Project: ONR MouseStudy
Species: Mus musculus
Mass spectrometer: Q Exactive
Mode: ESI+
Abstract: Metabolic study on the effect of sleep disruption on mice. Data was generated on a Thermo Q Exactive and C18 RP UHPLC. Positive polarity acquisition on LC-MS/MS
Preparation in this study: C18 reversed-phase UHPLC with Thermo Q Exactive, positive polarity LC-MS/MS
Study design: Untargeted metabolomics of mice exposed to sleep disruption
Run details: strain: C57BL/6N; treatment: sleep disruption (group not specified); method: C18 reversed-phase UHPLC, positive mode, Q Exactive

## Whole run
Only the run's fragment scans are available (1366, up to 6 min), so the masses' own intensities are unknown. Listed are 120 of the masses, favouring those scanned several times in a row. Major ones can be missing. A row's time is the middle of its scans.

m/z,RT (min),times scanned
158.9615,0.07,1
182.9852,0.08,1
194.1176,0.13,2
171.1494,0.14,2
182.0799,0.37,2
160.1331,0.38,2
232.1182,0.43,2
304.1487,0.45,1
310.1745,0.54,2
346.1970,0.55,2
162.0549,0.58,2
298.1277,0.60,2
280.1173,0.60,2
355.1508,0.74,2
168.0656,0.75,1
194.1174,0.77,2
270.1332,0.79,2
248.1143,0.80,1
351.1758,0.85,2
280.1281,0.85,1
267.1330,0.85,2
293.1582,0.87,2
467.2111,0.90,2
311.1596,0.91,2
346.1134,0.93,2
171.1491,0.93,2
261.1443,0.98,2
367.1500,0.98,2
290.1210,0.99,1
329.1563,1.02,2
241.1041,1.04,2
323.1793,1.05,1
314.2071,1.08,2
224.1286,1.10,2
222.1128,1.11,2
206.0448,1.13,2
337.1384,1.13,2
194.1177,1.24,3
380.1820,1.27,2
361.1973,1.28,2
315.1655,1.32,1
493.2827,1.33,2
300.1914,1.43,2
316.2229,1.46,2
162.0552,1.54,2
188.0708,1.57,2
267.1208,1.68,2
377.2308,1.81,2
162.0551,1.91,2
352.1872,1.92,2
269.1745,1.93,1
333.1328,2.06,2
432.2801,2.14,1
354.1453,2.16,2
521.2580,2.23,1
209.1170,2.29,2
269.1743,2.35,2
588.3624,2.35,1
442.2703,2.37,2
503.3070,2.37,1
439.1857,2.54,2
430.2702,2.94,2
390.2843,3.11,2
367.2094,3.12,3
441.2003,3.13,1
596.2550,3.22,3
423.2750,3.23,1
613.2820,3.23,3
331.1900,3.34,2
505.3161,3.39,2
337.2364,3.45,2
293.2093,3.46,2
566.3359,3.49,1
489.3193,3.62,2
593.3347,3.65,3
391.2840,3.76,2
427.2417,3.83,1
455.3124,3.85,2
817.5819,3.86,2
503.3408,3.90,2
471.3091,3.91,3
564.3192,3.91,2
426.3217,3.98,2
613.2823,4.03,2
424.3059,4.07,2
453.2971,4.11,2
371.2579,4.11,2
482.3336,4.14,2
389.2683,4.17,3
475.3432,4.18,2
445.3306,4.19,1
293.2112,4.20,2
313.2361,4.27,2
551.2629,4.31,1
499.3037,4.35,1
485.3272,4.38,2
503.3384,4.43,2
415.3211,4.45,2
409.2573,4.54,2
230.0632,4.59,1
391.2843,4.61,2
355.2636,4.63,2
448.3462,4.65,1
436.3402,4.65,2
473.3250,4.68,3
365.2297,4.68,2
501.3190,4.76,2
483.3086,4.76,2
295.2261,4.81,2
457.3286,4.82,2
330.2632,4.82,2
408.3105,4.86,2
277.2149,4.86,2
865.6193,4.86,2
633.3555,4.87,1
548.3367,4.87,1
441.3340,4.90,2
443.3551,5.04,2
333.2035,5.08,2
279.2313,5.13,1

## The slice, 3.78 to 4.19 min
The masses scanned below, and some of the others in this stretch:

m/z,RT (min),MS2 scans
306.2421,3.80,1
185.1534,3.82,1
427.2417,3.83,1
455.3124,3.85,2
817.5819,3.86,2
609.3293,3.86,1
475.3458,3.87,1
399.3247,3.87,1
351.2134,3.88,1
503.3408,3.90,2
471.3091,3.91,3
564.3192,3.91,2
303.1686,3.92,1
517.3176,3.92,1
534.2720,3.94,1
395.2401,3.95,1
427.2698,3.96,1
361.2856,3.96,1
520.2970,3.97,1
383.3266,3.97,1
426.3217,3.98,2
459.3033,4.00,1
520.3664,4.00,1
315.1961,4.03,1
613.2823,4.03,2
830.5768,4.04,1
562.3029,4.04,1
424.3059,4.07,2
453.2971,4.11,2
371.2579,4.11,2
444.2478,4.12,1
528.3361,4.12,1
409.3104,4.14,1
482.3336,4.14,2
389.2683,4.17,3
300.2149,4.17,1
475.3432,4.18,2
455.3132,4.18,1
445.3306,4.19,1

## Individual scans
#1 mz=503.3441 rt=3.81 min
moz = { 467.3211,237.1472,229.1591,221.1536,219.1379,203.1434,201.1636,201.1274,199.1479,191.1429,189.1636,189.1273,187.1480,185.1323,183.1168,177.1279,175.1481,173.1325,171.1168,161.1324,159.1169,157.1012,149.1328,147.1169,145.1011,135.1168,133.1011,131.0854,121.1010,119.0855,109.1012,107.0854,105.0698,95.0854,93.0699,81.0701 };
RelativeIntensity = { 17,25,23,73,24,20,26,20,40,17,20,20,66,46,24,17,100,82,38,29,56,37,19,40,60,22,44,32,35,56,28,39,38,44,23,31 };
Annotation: Small ions: 173.1325 C13H17+, 171.1168 C13H15+, 161.1324 C12H17+, 159.1169 C12H15+, 157.1012 C12H13+, 149.1328 C11H17+, 147.1169 C11H15+, 145.1011 C11H13+, 135.1168 C10H15+, 131.0854 C10H11+, 119.0855 C9H11+, 109.1012 C8H13+, 107.0854 C8H11+, 105.0698 C8H9+, 95.0854 C7H11+, 93.0699 C7H9+, 81.0701 C6H9+. No confident formula. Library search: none.

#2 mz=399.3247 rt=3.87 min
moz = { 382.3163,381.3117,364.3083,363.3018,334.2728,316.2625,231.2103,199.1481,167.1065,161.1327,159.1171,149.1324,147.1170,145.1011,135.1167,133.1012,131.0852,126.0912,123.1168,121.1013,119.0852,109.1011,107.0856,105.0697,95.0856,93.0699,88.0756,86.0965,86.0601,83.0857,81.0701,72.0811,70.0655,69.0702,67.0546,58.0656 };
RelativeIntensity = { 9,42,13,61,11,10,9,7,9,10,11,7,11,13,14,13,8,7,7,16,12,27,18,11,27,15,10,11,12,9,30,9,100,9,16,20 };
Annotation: Small ions: 161.1327 C12H17+, 159.1171 C12H15+, 149.1324 C11H17+, 147.1170 C11H15+, 145.1011 C11H13+, 135.1167 C10H15+, 131.0852 C10H11+, 123.1168 C9H15+, 119.0852 C9H11+, 109.1011 C8H13+, 107.0856 C8H11+, 105.0697 C8H9+, 95.0856 C7H11+, 93.0699 C7H9+, 88.0756 C4H10NO+, 86.0965 C5H12N+, 86.0601 C4H8NO+, 83.0857 C6H11+, 81.0701 C6H9+, 72.0811 C4H10N+, 70.0655 C4H8N+, 69.0702 C5H9+, 67.0546 C5H7+, 58.0656 C3H8N+. Possible markers: 70.0655 (proline immonium). No confident formula. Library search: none.

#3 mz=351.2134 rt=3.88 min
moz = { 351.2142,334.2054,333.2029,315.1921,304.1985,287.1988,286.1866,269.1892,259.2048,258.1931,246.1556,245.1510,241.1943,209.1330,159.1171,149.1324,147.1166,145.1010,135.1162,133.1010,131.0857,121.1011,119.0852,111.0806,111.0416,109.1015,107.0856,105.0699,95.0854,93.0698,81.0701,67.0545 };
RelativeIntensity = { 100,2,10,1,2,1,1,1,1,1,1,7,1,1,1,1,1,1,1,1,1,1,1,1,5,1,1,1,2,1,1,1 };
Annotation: C18H32NaO5+; most likely C18H32O5 as [M+Na]+. No structure assigned. Estimated probability 0.80.
Assigned peaks:
351.2142 C18H32NaO5+ precursor
333.2029 C18H30NaO4+ (loss of H2O)
287.1988 C17H28NaO2+ (loss of CH2O2 + H2O)
259.2048 C18H27O+
245.1510 C14H22NaO2+
209.1330 C16H17+
159.1171 C12H15+
149.1324 C11H17+
147.1166 C11H15+
145.1010 C11H13+
135.1162 C10H15+
131.0857 C10H11+
119.0852 C9H11+
111.0806 C7H11O+
111.0416 C4H8NaO2+
109.1015 C8H13+
107.0856 C8H11+
105.0699 C8H9+
95.0854 C7H11+
93.0698 C7H9+
81.0701 C6H9+
67.0545 C5H7+

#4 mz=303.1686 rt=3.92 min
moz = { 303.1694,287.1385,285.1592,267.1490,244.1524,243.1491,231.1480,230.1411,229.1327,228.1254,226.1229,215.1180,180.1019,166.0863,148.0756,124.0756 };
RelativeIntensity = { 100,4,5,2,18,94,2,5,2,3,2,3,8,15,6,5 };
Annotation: [M+H]+ of C17H22N2O3; a weak lead is CCC1=C(C)C(=O)NC1=Cc1[nH]c(C)c(CCC(=O)O)c1C or something close to it. Estimated probability 0.51. Class: Tetrapyrroles and derivatives.
Assigned peaks:
303.1694 C17H23N2O3+ precursor
287.1385 C16H19N2O3+ (loss of CH4)
285.1592 C17H21N2O2+ (loss of H2O)
243.1491 C15H19N2O+ (loss of C2H4O2)
180.1019 C10H14NO2+
166.0863 C9H12NO2+
148.0756 C9H10NO+
124.0756 C7H10NO+
Ranked candidates for C17H22N2O3 [M+H]+:
CCC1=C(C)C(=O)NC1=Cc1[nH]c(C)c(CCC(=O)O)c1C (20%)
CCC1=C(CC)C(=Cc2[nH]cc(CCC(=O)O)c2C)NC1=O (4%)
CCC1=C(C)C(=O)NC1=Cc1cc(C)c(CCCC(=O)O)[nH]1 (3%)
other (73%)

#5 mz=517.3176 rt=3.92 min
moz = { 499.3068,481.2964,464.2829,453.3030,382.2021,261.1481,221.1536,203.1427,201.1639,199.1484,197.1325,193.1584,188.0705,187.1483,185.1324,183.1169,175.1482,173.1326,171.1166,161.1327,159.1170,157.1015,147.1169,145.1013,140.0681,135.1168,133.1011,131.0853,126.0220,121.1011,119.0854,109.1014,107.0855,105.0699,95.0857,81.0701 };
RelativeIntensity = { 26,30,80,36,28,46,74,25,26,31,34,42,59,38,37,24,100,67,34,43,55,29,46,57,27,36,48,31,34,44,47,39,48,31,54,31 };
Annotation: C30H45O7+; most likely C30H44O7 as [M+H]+. No structure assigned. Estimated probability 0.84. Class: Prenol lipids.
Assigned peaks:
499.3068 C30H43O6+ (loss of H2O)
481.2964 C30H41O5+ (loss of 2 H2O)
261.1481 C16H21O3+
221.1536 C14H21O2+
203.1427 C14H19O+
201.1639 C15H21+
199.1484 C15H19+
197.1325 C15H17+
193.1584 C13H21O+
187.1483 C14H19+
185.1324 C14H17+
183.1169 C14H15+
175.1482 C13H19+
173.1326 C13H17+
171.1166 C13H15+
161.1327 C12H17+
159.1170 C12H15+
157.1015 C12H13+
147.1169 C11H15+
145.1013 C11H13+
135.1168 C10H15+
131.0853 C10H11+
119.0854 C9H11+
109.1014 C8H13+
107.0855 C8H11+
105.0699 C8H9+
95.0857 C7H11+
81.0701 C6H9+

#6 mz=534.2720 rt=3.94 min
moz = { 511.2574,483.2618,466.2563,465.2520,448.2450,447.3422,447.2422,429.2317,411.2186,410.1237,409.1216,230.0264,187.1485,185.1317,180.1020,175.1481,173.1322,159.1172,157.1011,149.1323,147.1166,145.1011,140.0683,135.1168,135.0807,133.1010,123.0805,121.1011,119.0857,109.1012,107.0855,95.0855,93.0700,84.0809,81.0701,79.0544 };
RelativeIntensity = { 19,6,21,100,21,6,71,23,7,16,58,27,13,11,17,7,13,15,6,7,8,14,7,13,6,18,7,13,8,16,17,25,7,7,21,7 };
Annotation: Small ions: 173.1322 C13H17+, 159.1172 C12H15+, 157.1011 C12H13+, 149.1323 C11H17+, 147.1166 C11H15+, 145.1011 C11H13+, 135.1168 C10H15+, 135.0807 C9H11O+, 123.0805 C8H11O+, 119.0857 C9H11+, 109.1012 C8H13+, 107.0855 C8H11+, 95.0855 C7H11+, 93.0700 C7H9+, 84.0809 C5H10N+, 81.0701 C6H9+, 79.0544 C6H7+. No confident formula. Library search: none.

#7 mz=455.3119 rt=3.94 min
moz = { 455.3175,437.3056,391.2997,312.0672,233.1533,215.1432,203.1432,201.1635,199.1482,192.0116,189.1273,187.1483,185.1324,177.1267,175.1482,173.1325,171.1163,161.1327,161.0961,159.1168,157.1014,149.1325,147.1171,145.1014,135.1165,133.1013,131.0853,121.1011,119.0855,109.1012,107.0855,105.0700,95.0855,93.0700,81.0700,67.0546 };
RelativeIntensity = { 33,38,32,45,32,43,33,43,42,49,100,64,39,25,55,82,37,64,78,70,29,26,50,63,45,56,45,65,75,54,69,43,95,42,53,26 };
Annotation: Tentative formulas, best first: C24H43N2O6+, score 0.81. If right, neutral C24H42N2O6, [M+H]+. If C24H43N2O6+: assigned ions: 233.1533 C15H21O2+, 215.1432 C15H19O+, 203.1432 C14H19O+, 201.1635 C15H21+, 199.1482 C15H19+, 189.1273 C13H17O+, 187.1483 C14H19+, 185.1324 C14H17+, 177.1267 C12H17O+, 175.1482 C13H19+, 173.1325 C13H17+, 171.1163 C13H15+, 161.1327 C12H17+, 161.0961 C11H13O+, 159.1168 C12H15+, 157.1014 C12H13+, 149.1325 C11H17+, 147.1171 C11H15+, 145.1014 C11H13+, 135.1165 C10H15+, 131.0853 C10H11+, 119.0855 C9H11+, 109.1012 C8H13+, 107.0855 C8H11+, 105.0700 C8H9+, 95.0855 C7H11+, 93.0700 C7H9+, 81.0700 C6H9+, 67.0546 C5H7+. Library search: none.

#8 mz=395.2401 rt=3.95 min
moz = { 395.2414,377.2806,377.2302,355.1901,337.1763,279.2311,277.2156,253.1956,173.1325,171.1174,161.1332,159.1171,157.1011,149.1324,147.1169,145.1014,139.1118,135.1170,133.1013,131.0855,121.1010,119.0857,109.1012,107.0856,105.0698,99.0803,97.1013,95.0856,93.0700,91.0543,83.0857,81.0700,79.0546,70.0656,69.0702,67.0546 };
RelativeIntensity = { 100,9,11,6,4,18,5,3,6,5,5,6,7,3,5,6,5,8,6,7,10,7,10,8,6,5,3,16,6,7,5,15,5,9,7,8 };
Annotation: Losses from the precursor: H2O to 377.2302. Small ions: 173.1325 C13H17+, 171.1174 C13H15+, 161.1332 C12H17+, 159.1171 C12H15+, 157.1011 C12H13+, 149.1324 C11H17+, 147.1169 C11H15+, 145.1014 C11H13+, 139.1118 C9H15O+, 135.1170 C10H15+, 131.0855 C10H11+, 119.0857 C9H11+, 109.1012 C8H13+, 107.0856 C8H11+, 105.0698 C8H9+, 97.1013 C7H13+, 95.0856 C7H11+, 93.0700 C7H9+, 91.0543 C7H7+, 83.0857 C6H11+, 81.0700 C6H9+, 79.0546 C6H7+, 70.0656 C4H8N+, 69.0702 C5H9+, 67.0546 C5H7+. Possible markers: 91.0543 (benzyl or tropylium), 70.0656 (proline immonium). No confident formula. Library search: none.

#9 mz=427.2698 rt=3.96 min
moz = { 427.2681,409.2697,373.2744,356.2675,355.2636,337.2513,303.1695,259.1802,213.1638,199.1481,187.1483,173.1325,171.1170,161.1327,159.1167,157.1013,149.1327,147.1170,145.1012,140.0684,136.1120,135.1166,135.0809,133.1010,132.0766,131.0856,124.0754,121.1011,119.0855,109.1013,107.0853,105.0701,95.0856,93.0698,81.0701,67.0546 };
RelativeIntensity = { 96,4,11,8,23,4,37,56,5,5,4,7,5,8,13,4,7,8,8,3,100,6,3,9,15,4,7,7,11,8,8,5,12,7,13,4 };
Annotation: Ion formula probably C23H39O7+. Another ion of the same compound would help confirm this. Some main peaks are unassigned, so the spectrum may be mixed.

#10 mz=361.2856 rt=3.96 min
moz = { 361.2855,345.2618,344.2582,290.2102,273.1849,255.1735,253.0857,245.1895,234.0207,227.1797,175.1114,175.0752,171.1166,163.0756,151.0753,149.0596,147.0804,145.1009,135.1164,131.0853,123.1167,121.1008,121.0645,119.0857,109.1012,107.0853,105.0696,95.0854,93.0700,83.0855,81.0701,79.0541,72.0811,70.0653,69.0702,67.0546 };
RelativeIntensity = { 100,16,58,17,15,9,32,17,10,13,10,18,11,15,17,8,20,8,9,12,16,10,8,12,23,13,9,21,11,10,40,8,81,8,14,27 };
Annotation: C22H37N2O2+; most likely C22H36N2O2 as [M+H]+. No structure assigned. Estimated probability 0.70.
Assigned peaks:
361.2855 C22H37N2O2+ precursor
344.2582 C22H34NO2+ (loss of NH3)
290.2102 C18H28NO2+ (loss of C4H9N)
273.1849 C18H25O2+ (loss of C4H12N2)
245.1895 C17H25O+
227.1797 C17H23+
175.1114 C12H15O+
175.0752 C11H11O2+
171.1166 C13H15+
163.0756 C10H11O2+
151.0753 C9H11O2+
149.0596 C9H9O2+
147.0804 C10H11O+
145.1009 C11H13+
135.1164 C10H15+
131.0853 C10H11+
123.1167 C9H15+
121.0645 C8H9O+
119.0857 C9H11+
109.1012 C8H13+
107.0853 C8H11+
105.0696 C8H9+
95.0854 C7H11+
93.0700 C7H9+
83.0855 C6H11+
81.0701 C6H9+
79.0541 C6H7+
72.0811 C4H10N+
70.0653 C4H8N+
69.0702 C5H9+
67.0546 C5H7+

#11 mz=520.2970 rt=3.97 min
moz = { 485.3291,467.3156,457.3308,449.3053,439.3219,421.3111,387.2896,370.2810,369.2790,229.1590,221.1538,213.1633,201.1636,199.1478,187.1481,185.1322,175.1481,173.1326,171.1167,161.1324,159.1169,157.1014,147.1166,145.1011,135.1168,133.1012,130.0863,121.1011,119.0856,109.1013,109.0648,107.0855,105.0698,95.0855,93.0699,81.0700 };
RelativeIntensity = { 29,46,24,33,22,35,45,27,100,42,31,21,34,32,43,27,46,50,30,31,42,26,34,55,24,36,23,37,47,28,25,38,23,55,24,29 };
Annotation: Small ions: 173.1326 C13H17+, 171.1167 C13H15+, 161.1324 C12H17+, 159.1169 C12H15+, 157.1014 C12H13+, 147.1166 C11H15+, 145.1011 C11H13+, 135.1168 C10H15+, 130.0863 C6H12NO2+, 119.0856 C9H11+, 109.1013 C8H13+, 107.0855 C8H11+, 105.0698 C8H9+, 95.0855 C7H11+, 93.0699 C7H9+, 81.0700 C6H9+. No confident formula. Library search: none.

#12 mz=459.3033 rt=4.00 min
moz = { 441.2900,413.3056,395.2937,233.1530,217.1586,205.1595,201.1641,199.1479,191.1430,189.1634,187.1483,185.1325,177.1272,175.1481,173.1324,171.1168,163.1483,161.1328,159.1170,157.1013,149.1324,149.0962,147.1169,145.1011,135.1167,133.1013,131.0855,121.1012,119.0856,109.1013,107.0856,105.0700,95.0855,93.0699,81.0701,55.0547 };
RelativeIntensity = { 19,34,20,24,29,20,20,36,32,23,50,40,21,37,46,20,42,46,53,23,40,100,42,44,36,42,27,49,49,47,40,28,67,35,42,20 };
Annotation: Small ions: 173.1324 C13H17+, 171.1168 C13H15+, 163.1483 C12H19+, 161.1328 C12H17+, 159.1170 C12H15+, 157.1013 C12H13+, 149.1324 C11H17+, 149.0962 C10H13O+, 147.1169 C11H15+, 145.1011 C11H13+, 135.1167 C10H15+, 131.0855 C10H11+, 119.0856 C9H11+, 109.1013 C8H13+, 107.0856 C8H11+, 105.0700 C8H9+, 95.0855 C7H11+, 93.0699 C7H9+, 81.0701 C6H9+, 55.0547 C4H7+. Tentative formulas, best first: C27H43N2O2S+, score 0.11. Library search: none.

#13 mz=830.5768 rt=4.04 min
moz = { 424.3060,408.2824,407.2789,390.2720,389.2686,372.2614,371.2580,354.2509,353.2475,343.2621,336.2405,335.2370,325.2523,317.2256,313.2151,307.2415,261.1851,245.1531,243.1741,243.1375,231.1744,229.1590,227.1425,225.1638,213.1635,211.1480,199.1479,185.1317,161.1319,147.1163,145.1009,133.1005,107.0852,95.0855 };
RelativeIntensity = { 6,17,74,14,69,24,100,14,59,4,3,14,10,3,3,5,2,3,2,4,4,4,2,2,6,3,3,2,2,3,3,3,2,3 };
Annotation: Tentatively 3-alpha-7-beta-12-keto, CC(CCC(=O)O)C1CCC2C3C(O)CC4CC(O)CCC4(C)C3CC(=O)C12C (C24H38O5, [2M+NH4]+). Estimated probability 0.63. Class: Steroids and steroid derivatives. Another ion of the same compound would help confirm this.
Assigned peaks:
424.3060 C24H42NO5+
407.2789 C24H39O5+
389.2686 C24H37O4+
371.2580 C24H35O3+
353.2475 C24H33O2+
343.2621 C23H35O2+
335.2370 C24H31O+
325.2523 C23H33O+
307.2415 C23H31+
231.1744 C16H23O+
229.1590 C16H21O+
213.1635 C16H21+

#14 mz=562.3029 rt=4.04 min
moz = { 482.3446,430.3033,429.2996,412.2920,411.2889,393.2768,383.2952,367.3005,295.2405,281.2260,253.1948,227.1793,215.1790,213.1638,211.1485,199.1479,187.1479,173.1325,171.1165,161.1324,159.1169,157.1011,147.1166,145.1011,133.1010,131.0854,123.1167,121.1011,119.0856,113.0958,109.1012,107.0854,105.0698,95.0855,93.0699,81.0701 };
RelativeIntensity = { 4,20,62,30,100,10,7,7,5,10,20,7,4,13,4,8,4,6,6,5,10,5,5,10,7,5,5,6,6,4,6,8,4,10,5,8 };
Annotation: C27H48NO9S+; most likely C27H44O9S as [M+NH4]+. No structure assigned.

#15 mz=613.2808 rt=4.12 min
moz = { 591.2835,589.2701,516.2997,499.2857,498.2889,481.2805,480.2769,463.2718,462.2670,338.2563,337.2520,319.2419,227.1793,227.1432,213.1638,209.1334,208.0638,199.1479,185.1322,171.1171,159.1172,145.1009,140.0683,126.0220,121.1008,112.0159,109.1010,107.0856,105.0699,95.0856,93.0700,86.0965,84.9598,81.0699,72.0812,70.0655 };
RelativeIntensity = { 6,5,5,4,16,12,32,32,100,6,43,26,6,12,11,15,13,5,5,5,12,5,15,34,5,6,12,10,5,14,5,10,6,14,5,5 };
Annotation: [M+NH4]+ of C26H45NO10S2; a weak lead is 3-Sulfocholyltaurine, CC(CCC(=O)NCCS(=O)(=O)O)C1CCC2C3C(O)CC4CC(OS(=O)(=O)O)CCC4(C)C3CC(O)C12C or something close to it. Estimated probability 0.52. Class: Steroids and steroid derivatives.
Assigned peaks:
516.2997 C26H46NO7S+ (loss of H3NO3S)
498.2889 C23H48NO6S2+
227.1793 C17H23+
227.1432 C16H19O+
213.1638 C16H21+
209.1334 C16H17+
208.0638 C7H14NO4S+
199.1479 C15H19+
185.1322 C14H17+
171.1171 C13H15+
159.1172 C12H15+
145.1009 C11H13+
126.0220 C2H8NO3S+
109.1010 C8H13+
107.0856 C8H11+
105.0699 C8H9+
95.0856 C7H11+
93.0700 C7H9+
86.0965 C5H12N+
81.0699 C6H9+
72.0812 C4H10N+
70.0655 C4H8N+
Ranked candidates for C26H45NO10S2 [M+NH4]+:
3-Sulfocholyltaurine, CC(CCC(=O)NCCS(=O)(=O)O)C1CCC2C3C(O)CC4CC(OS(=O)(=O)O)CCC4(C)C3CC(O)C12C (28%)
CC(CCC(=O)NCCS(=O)(=O)O)C1CCC2C3C(OS(=O)(=O)O)CC4CC(O)CCC4(C)C3CC(O)C12C (14%)
CC(CCC(=O)NCCS(=O)(=O)O)C1CCC2C3C(O)CC4CC(O)CCC4(C)C3CC(OS(=O)(=O)O)C12C (in silico) (3%)
other (55%)

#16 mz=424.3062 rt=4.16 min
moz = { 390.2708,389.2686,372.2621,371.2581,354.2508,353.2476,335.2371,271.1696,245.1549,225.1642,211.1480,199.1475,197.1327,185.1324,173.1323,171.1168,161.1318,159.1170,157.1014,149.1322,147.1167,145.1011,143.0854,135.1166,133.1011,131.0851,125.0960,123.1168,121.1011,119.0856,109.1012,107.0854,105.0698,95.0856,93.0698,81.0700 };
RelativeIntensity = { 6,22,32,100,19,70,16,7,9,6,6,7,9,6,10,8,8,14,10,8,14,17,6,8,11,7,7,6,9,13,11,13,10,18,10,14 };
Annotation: Comes out with scan 13, and the two masses fit one molecule, C24H38O5, as [2M+NH4]+ there and [M+NH4]+ here. Going by this scan only: [M+NH4]+ of C24H38O5; probably 3-Dehydrocholic acid, CC(CCC(=O)O)C1CCC2C3C(O)CC4CC(=O)CCC4(C)C3CC(O)C12C or a near isomer. Estimated probability 0.84. Class: Steroids and steroid derivatives.
Assigned peaks:
389.2686 C24H37O4+ (loss of H2O + NH3)
371.2581 C24H35O3+ (loss of 2 H2O + NH3)
353.2476 C24H33O2+
335.2371 C24H31O+
225.1642 C17H21+
211.1480 C16H19+
199.1475 C15H19+
197.1327 C15H17+
185.1324 C14H17+
173.1323 C13H17+
171.1168 C13H15+
161.1318 C12H17+
159.1170 C12H15+
157.1014 C12H13+
149.1322 C11H17+
147.1167 C11H15+
145.1011 C11H13+
143.0854 C11H11+
135.1166 C10H15+
131.0851 C10H11+
125.0960 C8H13O+
123.1168 C9H15+
119.0856 C9H11+
109.1012 C8H13+
107.0854 C8H11+
105.0698 C8H9+
95.0856 C7H11+
93.0698 C7H9+
81.0700 C6H9+
Ranked candidates for C24H38O5 [M+NH4]+:
3-Dehydrocholic acid, CC(CCC(=O)O)C1CCC2C3C(O)CC4CC(=O)CCC4(C)C3CC(O)C12C (37%)
other (63%)

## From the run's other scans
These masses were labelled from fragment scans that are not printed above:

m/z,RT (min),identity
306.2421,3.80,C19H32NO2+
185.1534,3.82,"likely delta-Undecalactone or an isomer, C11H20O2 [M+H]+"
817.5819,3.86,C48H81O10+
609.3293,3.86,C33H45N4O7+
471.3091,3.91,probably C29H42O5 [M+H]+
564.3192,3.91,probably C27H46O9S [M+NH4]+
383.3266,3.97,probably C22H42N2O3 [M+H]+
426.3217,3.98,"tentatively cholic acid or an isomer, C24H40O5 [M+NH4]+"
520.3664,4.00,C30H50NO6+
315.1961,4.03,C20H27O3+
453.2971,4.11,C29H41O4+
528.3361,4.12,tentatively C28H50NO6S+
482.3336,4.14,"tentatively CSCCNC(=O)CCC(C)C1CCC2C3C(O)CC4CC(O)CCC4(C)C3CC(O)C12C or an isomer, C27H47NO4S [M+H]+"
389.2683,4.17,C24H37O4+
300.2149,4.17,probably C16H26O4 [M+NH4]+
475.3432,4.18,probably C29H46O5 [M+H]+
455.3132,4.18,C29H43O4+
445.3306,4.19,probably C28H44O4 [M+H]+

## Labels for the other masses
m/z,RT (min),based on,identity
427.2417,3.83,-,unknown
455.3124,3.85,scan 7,unknown
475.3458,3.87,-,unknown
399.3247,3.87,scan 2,unknown
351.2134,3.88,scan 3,probably C18H32O5 [M+Na]+
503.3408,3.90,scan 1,unknown
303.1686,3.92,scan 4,"tentatively CCC1=C(C)C(=O)NC1=Cc1[nH]c(C)c(CCC(=O)O)c1C or an isomer, C17H22N2O3 [M+H]+"
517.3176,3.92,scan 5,probably C30H44O7 [M+H]+
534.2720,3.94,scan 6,unknown
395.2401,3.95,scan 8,unknown
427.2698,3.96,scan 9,tentatively C23H39O7+ (the spectrum may be mixed)
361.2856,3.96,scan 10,probably C22H36N2O2 [M+H]+
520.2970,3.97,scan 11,unknown
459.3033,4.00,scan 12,unknown
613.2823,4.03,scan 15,"tentatively 3-Sulfocholyltaurine or an isomer, C26H45NO10S2 [M+NH4]+"
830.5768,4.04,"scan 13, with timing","tentatively 3-alpha-7-beta-12-keto, C24H38O5 [2M+NH4]+, though it may just be [2M+NH4]+ of the molecule that gives 424.3059 (likely 3-Dehydrocholic acid or an isomer)"
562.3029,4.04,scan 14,probably C27H44O9S [M+NH4]+
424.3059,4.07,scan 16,"likely 3-Dehydrocholic acid or an isomer, C24H38O5 [M+NH4]+"
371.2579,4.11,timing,probably [M+H-2H2O]+ of the molecule that gives 424.3059 (likely 3-Dehydrocholic acid or an isomer)
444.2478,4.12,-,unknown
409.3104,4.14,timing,probably [M+H-2H2O]+ of the molecule that gives 445.3306 (C28H44O4)

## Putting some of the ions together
- At 4.07 min, 2 masses probably come from one molecule, likely 3-Dehydrocholic acid or an isomer (C24H38O5): 424.3059 [M+NH4]+ and 371.2579 [M+H-2H2O]+.
- At 4.19 min, 2 masses probably come from one molecule, C28H44O4: 445.3306 [M+H]+ and 409.3104 [M+H-2H2O]+.